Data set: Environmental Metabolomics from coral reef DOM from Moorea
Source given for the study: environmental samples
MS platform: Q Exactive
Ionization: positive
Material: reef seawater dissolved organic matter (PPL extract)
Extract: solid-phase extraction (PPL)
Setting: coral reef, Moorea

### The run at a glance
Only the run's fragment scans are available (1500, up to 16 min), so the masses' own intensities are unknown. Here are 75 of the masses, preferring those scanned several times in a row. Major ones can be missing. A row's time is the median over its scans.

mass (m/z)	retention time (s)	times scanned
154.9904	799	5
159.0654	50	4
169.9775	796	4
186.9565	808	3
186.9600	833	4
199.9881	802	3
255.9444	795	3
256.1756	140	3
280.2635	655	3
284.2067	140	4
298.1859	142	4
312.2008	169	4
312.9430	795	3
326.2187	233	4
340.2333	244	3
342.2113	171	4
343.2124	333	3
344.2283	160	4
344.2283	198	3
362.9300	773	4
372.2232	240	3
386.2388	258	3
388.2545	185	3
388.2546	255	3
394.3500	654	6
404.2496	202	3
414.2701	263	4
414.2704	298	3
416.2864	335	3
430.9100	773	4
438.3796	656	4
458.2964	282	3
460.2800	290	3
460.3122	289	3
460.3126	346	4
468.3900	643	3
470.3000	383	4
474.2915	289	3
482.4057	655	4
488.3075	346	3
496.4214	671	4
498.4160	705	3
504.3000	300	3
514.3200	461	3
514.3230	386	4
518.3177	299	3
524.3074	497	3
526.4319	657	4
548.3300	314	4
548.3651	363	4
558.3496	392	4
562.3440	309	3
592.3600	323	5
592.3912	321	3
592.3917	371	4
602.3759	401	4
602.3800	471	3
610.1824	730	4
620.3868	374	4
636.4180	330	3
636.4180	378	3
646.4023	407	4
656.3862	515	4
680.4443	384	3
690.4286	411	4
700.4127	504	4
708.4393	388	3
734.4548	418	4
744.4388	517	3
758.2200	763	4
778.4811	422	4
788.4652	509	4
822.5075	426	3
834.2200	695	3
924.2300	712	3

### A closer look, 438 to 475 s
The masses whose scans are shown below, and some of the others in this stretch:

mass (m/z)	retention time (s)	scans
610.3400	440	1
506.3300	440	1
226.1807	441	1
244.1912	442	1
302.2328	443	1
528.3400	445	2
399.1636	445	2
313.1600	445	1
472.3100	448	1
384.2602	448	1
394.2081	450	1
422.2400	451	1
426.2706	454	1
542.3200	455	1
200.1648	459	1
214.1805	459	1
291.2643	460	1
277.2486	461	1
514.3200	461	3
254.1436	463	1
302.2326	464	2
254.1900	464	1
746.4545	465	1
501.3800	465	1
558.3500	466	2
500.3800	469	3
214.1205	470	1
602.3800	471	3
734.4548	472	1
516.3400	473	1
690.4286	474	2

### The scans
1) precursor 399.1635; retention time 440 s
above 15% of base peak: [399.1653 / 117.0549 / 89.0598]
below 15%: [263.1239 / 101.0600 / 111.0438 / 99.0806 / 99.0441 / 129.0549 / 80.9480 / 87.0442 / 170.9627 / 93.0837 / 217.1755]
Ion formula probably C17H28NaO9+. This scan alone may not settle the call. Confidence 0.75.
Fragment ions:
m/z 399.1653 precursor
m/z 129.0549 C6H9O3+
m/z 117.0549 C5H9O3+
m/z 111.0438 C6H7O2+
m/z 101.0600 C5H9O2+
m/z 99.0806 C6H11O+
m/z 99.0441 C5H7O2+
m/z 89.0598 C4H9O2+
m/z 87.0442 C4H7O2+

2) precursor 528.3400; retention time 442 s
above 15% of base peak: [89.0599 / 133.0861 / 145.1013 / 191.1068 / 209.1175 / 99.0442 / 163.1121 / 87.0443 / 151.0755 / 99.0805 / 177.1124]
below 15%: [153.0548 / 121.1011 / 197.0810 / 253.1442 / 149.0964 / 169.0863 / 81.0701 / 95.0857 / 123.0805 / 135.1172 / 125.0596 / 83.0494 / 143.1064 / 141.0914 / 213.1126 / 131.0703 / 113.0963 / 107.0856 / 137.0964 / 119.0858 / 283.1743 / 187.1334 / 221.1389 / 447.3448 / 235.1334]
Ion formula probably C24H50NO11+. Confidence 0.52.
Fragment ions:
m/z 253.1442 C14H21O4+
m/z 213.1126 C11H17O4+
m/z 209.1175 C12H17O3+
m/z 197.0810 C10H13O4+
m/z 191.1068 C12H15O2+
m/z 187.1334 C10H19O3+
m/z 169.0863 C9H13O3+
m/z 163.1121 C11H15O+
m/z 153.0548 C8H9O3+
m/z 151.0755 C9H11O2+
m/z 149.0964 C10H13O+
m/z 145.1013 C11H13+
m/z 143.1064 C8H15O2+
m/z 141.0914 C8H13O2+
m/z 137.0964 C9H13O+
m/z 135.1172 C10H15+
m/z 131.0703 C6H11O3+
m/z 125.0596 C7H9O2+
m/z 123.0805 C8H11O+
m/z 121.1011 C9H13+
m/z 119.0858 C9H11+
m/z 113.0963 C7H13O+
m/z 107.0856 C8H11+
m/z 99.0805 C6H11O+
m/z 99.0442 C5H7O2+
m/z 95.0857 C7H11+
m/z 89.0599 C4H9O2+
m/z 87.0443 C4H7O2+
m/z 83.0494 C5H7O+
m/z 81.0701 C6H9+

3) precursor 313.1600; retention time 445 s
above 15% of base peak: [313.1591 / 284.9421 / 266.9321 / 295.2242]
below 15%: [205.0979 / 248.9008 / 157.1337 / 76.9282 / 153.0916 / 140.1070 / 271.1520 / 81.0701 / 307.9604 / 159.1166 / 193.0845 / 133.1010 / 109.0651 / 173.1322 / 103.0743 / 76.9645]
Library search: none. No formula scored well. Low-mass fragments fit 173.1322 C13H17+, 159.1166 C12H15+, 157.1337 C8H17N2O+, 153.0916 C9H13O2+, 140.1070 C8H14NO+, 109.0651 C7H9O+, 81.0701 C6H9+.

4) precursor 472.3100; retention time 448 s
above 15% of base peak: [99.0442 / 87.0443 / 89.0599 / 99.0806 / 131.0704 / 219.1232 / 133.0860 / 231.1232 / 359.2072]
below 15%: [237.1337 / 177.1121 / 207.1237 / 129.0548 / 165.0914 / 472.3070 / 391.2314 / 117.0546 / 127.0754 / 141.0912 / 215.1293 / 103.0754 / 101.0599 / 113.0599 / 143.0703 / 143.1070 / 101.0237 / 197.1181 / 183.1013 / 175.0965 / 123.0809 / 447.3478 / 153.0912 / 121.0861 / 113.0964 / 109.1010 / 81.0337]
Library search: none. Ranked ion formulas (unconfirmed): C25H46NO5S+ 0.73. If C25H46NO5S+: fragment formulas: 391.2314 C23H35O3S+, 231.1232 C11H19O5+, 219.1232 C10H19O5+, 207.1237 C9H19O5+, 165.0914 C10H13O2+, 141.0912 C8H13O2+, 131.0704 C6H11O3+, 129.0548 C6H9O3+, 127.0754 C7H11O2+, 117.0546 C5H9O3+, 113.0599 C6H9O2+, 103.0754 C5H11O2+, 101.0599 C5H9O2+, 99.0806 C6H11O+, 99.0442 C5H7O2+, 87.0443 C4H7O2+.

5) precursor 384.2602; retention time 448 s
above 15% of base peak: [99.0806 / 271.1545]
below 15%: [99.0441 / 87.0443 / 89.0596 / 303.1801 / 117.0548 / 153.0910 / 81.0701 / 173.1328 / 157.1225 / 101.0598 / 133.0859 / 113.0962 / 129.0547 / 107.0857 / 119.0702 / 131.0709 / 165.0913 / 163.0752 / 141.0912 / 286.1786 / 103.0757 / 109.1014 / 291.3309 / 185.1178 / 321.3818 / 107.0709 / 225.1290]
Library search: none. Ranked ion formulas (unconfirmed): C17H38NO8+ 0.28. Low-mass fragments fit 99.0806 C6H11O+, 99.0441 C5H7O2+, 89.0596 C4H9O2+, 87.0443 C4H7O2+.

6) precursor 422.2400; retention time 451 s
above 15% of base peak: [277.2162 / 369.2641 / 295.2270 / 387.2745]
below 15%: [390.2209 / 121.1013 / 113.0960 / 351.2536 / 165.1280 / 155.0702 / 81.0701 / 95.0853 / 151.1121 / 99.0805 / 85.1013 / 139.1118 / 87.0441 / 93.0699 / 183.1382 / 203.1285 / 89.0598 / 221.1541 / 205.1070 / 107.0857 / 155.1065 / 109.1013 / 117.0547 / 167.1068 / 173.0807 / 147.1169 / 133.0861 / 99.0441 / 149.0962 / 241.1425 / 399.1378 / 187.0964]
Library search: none. No formula scored well. Low-mass fragments fit 165.1280 C11H17O+, 155.0702 C8H11O3+, 151.1121 C10H15O+, 139.1118 C9H15O+, 121.1013 C9H13+, 113.0960 C7H13O+, 99.0805 C6H11O+, 95.0853 C7H11+, 93.0699 C7H9+, 89.0598 C4H9O2+, 87.0441 C4H7O2+, 85.1013 C6H13+, 81.0701 C6H9+.

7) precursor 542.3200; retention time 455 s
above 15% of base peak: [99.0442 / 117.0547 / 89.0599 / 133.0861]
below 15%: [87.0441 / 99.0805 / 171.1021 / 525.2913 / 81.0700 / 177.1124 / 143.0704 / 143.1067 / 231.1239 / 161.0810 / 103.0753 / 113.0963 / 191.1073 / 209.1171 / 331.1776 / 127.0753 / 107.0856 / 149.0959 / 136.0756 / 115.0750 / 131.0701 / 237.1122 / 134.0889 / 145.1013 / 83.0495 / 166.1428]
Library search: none. No formula scored well. Low-mass fragments fit 171.1021 C9H15O3+, 117.0547 C5H9O3+, 99.0805 C6H11O+, 99.0442 C5H7O2+, 89.0599 C4H9O2+, 87.0441 C4H7O2+, 81.0700 C6H9+. Commonly read as 89.0599 (polyethylene glycol unit), though other structures fit.

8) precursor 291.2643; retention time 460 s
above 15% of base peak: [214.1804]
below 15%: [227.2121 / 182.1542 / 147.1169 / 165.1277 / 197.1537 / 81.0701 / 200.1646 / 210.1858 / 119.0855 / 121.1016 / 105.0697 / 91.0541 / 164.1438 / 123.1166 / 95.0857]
Ion formula probably C15H35N2O3+. This ion alone may not settle the call. Confidence 0.62.
Fragment ions:
m/z 227.2121 C13H27N2O+
m/z 214.1804 C12H24NO2+
m/z 147.1169 C11H15+

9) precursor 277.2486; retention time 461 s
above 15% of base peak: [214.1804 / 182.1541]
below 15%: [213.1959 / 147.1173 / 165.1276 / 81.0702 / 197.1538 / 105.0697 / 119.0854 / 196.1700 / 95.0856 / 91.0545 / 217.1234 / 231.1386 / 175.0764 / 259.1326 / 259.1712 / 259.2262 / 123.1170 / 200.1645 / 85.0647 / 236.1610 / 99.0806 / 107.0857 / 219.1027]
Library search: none. Ranked ion formulas (unconfirmed): C14H33N2O3+ 0.37.

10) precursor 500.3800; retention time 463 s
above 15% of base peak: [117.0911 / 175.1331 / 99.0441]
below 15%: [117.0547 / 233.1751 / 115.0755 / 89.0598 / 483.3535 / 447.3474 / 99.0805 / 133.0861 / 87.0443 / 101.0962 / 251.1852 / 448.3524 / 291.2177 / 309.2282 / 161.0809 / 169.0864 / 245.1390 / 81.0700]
[M+NH4]+ of C24H50O9, probably PPG (8), CC(O)COC(C)COC(C)COC(C)COC(C)COC(C)COC(C)COC(C)CO. Confidence 0.75. Likely class: Organooxygen compounds.
Fragment ions:
m/z 483.3535 C24H51O9+ (NH3 lost)
m/z 233.1751 C12H25O4+
m/z 175.1331 C9H19O3+
m/z 117.0911 C6H13O2+
m/z 117.0547 C5H9O3+
m/z 115.0755 C6H11O2+
m/z 99.0805 C6H11O+
m/z 99.0441 C5H7O2+
m/z 89.0598 C4H9O2+ from *COC(C)CO
Chance of each structure for C24H50O9 [M+NH4]+:
PPG (8), CC(O)COC(C)COC(C)COC(C)COC(C)COC(C)COC(C)COC(C)CO: 75%
OCCCOCCCOCCCOCCCOCCCOCCCOCCCOCCCO: 5%
CC(O)COC(C)COC(C)COC(C)COCC(C)OCC(C)OCC(C)OCC(C)O: 4%
other: 16%

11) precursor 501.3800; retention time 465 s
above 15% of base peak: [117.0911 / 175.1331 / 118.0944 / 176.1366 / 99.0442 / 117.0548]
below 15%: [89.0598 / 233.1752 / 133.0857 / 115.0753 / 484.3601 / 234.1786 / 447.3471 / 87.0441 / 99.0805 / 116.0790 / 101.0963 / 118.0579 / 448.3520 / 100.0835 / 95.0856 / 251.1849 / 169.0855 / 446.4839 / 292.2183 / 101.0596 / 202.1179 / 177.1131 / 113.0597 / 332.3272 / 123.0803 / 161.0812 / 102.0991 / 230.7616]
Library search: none. No formula scored well. Low-mass fragments fit 117.0911 C6H13O2+, 117.0548 C5H9O3+, 115.0753 C6H11O2+, 99.0805 C6H11O+, 99.0442 C5H7O2+, 89.0598 C4H9O2+, 87.0441 C4H7O2+.

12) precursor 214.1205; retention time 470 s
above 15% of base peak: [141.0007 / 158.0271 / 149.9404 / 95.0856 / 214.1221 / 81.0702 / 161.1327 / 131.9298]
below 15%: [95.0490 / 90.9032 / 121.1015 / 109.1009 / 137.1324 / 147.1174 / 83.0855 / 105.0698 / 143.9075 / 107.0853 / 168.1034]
The ion is C12H17NNaO+. This ion alone may not settle the call.

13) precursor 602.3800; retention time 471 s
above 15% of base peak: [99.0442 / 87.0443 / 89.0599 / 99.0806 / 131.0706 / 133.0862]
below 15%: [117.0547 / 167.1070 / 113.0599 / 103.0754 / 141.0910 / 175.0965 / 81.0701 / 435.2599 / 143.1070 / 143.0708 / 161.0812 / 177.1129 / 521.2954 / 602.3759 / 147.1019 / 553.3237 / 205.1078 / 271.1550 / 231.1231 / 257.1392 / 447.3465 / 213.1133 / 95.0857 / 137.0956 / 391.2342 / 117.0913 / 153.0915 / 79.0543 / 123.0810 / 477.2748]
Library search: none. Ranked ion formulas (unconfirmed): C29H58NNaO8P+ 0.58; C33H52N3O7+ 0.16. The first would be C29H58NO8P as [M+Na]+. If C29H58NNaO8P+: assigned product ions: 175.0965 C8H15O4+, 167.1070 C10H15O2+, 141.0910 C8H13O2+, 131.0706 C6H11O3+, 117.0547 C5H9O3+, 113.0599 C6H9O2+, 103.0754 C5H11O2+, 99.0806 C6H11O+, 99.0442 C5H7O2+, 87.0443 C4H7O2+, 81.0701 C6H9+.

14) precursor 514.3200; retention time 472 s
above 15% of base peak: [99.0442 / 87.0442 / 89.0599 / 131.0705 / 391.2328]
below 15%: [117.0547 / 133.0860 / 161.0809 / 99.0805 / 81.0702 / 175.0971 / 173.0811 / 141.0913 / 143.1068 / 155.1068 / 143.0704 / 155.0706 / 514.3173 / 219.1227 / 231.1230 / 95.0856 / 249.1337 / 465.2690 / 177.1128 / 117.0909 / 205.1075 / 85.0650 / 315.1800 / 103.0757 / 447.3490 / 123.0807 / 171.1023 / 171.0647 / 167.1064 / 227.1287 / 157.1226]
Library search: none. Ranked ion formulas (unconfirmed): C27H48NO6S+ 0.86. The first would be C27H47NO6S as [M+H]+. If C27H48NO6S+: fragment formulas: 219.1227 C10H19O5+, 175.0971 C8H15O4+, 173.0811 C8H13O4+, 161.0809 C7H13O4+, 155.1068 C9H15O2+, 155.0706 C8H11O3+, 143.1068 C8H15O2+, 143.0704 C7H11O3+, 141.0913 C8H13O2+, 131.0705 C6H11O3+, 117.0547 C5H9O3+, 99.0805 C6H11O+, 99.0442 C5H7O2+, 87.0442 C4H7O2+, 81.0702 C6H9+.

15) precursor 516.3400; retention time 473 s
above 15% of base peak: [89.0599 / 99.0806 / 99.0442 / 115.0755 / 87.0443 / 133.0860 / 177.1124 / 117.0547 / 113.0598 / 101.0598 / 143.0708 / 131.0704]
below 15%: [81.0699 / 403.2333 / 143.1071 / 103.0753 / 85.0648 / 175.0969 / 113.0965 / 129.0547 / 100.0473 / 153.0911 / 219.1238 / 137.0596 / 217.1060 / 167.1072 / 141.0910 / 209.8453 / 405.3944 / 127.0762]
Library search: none. No formula scored well. Low-mass fragments fit 143.1071 C8H15O2+, 143.0708 C7H11O3+, 131.0704 C6H11O3+, 129.0547 C6H9O3+, 117.0547 C5H9O3+, 115.0755 C6H11O2+, 113.0965 C7H13O+, 113.0598 C6H9O2+, 103.0753 C5H11O2+, 101.0598 C5H9O2+, 99.0806 C6H11O+, 99.0442 C5H7O2+, 89.0599 C4H9O2+, 87.0443 C4H7O2+, 85.0648 C5H9O+, 81.0699 C6H9+. Commonly read as 89.0599 (polyethylene glycol unit), though other structures fit.

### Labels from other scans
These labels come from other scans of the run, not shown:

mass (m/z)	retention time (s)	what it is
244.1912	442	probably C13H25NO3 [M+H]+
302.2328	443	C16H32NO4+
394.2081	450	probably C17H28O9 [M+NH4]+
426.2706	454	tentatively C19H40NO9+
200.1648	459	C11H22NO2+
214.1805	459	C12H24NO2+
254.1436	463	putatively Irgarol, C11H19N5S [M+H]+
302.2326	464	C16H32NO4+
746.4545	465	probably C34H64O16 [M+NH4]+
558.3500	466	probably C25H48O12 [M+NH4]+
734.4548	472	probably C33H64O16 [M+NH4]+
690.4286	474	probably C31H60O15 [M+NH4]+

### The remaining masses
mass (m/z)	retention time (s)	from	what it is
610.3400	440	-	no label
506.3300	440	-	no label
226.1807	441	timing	probably [M+H-H2O]+ of the molecule that gives 244.1912 (C13H25NO3)
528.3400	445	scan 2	tentatively C24H50NO11+
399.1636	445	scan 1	tentatively C17H28NaO9+
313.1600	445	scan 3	no label
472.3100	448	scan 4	no label
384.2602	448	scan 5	no label
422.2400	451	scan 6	no label
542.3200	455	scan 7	no label
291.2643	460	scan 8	tentatively C15H35N2O3+
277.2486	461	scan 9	no label
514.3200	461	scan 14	no label
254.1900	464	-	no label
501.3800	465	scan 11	no label
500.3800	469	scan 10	likely PPG (8), C24H50O9 [M+NH4]+, usually a lab contaminant
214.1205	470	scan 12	probably C12H17NNaO+
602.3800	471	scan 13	no label
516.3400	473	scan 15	no label

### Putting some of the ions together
- At 442 s, 2 masses probably come from one molecule, C13H25NO3: 244.1912 [M+H]+ and 226.1807 [M+H-H2O]+.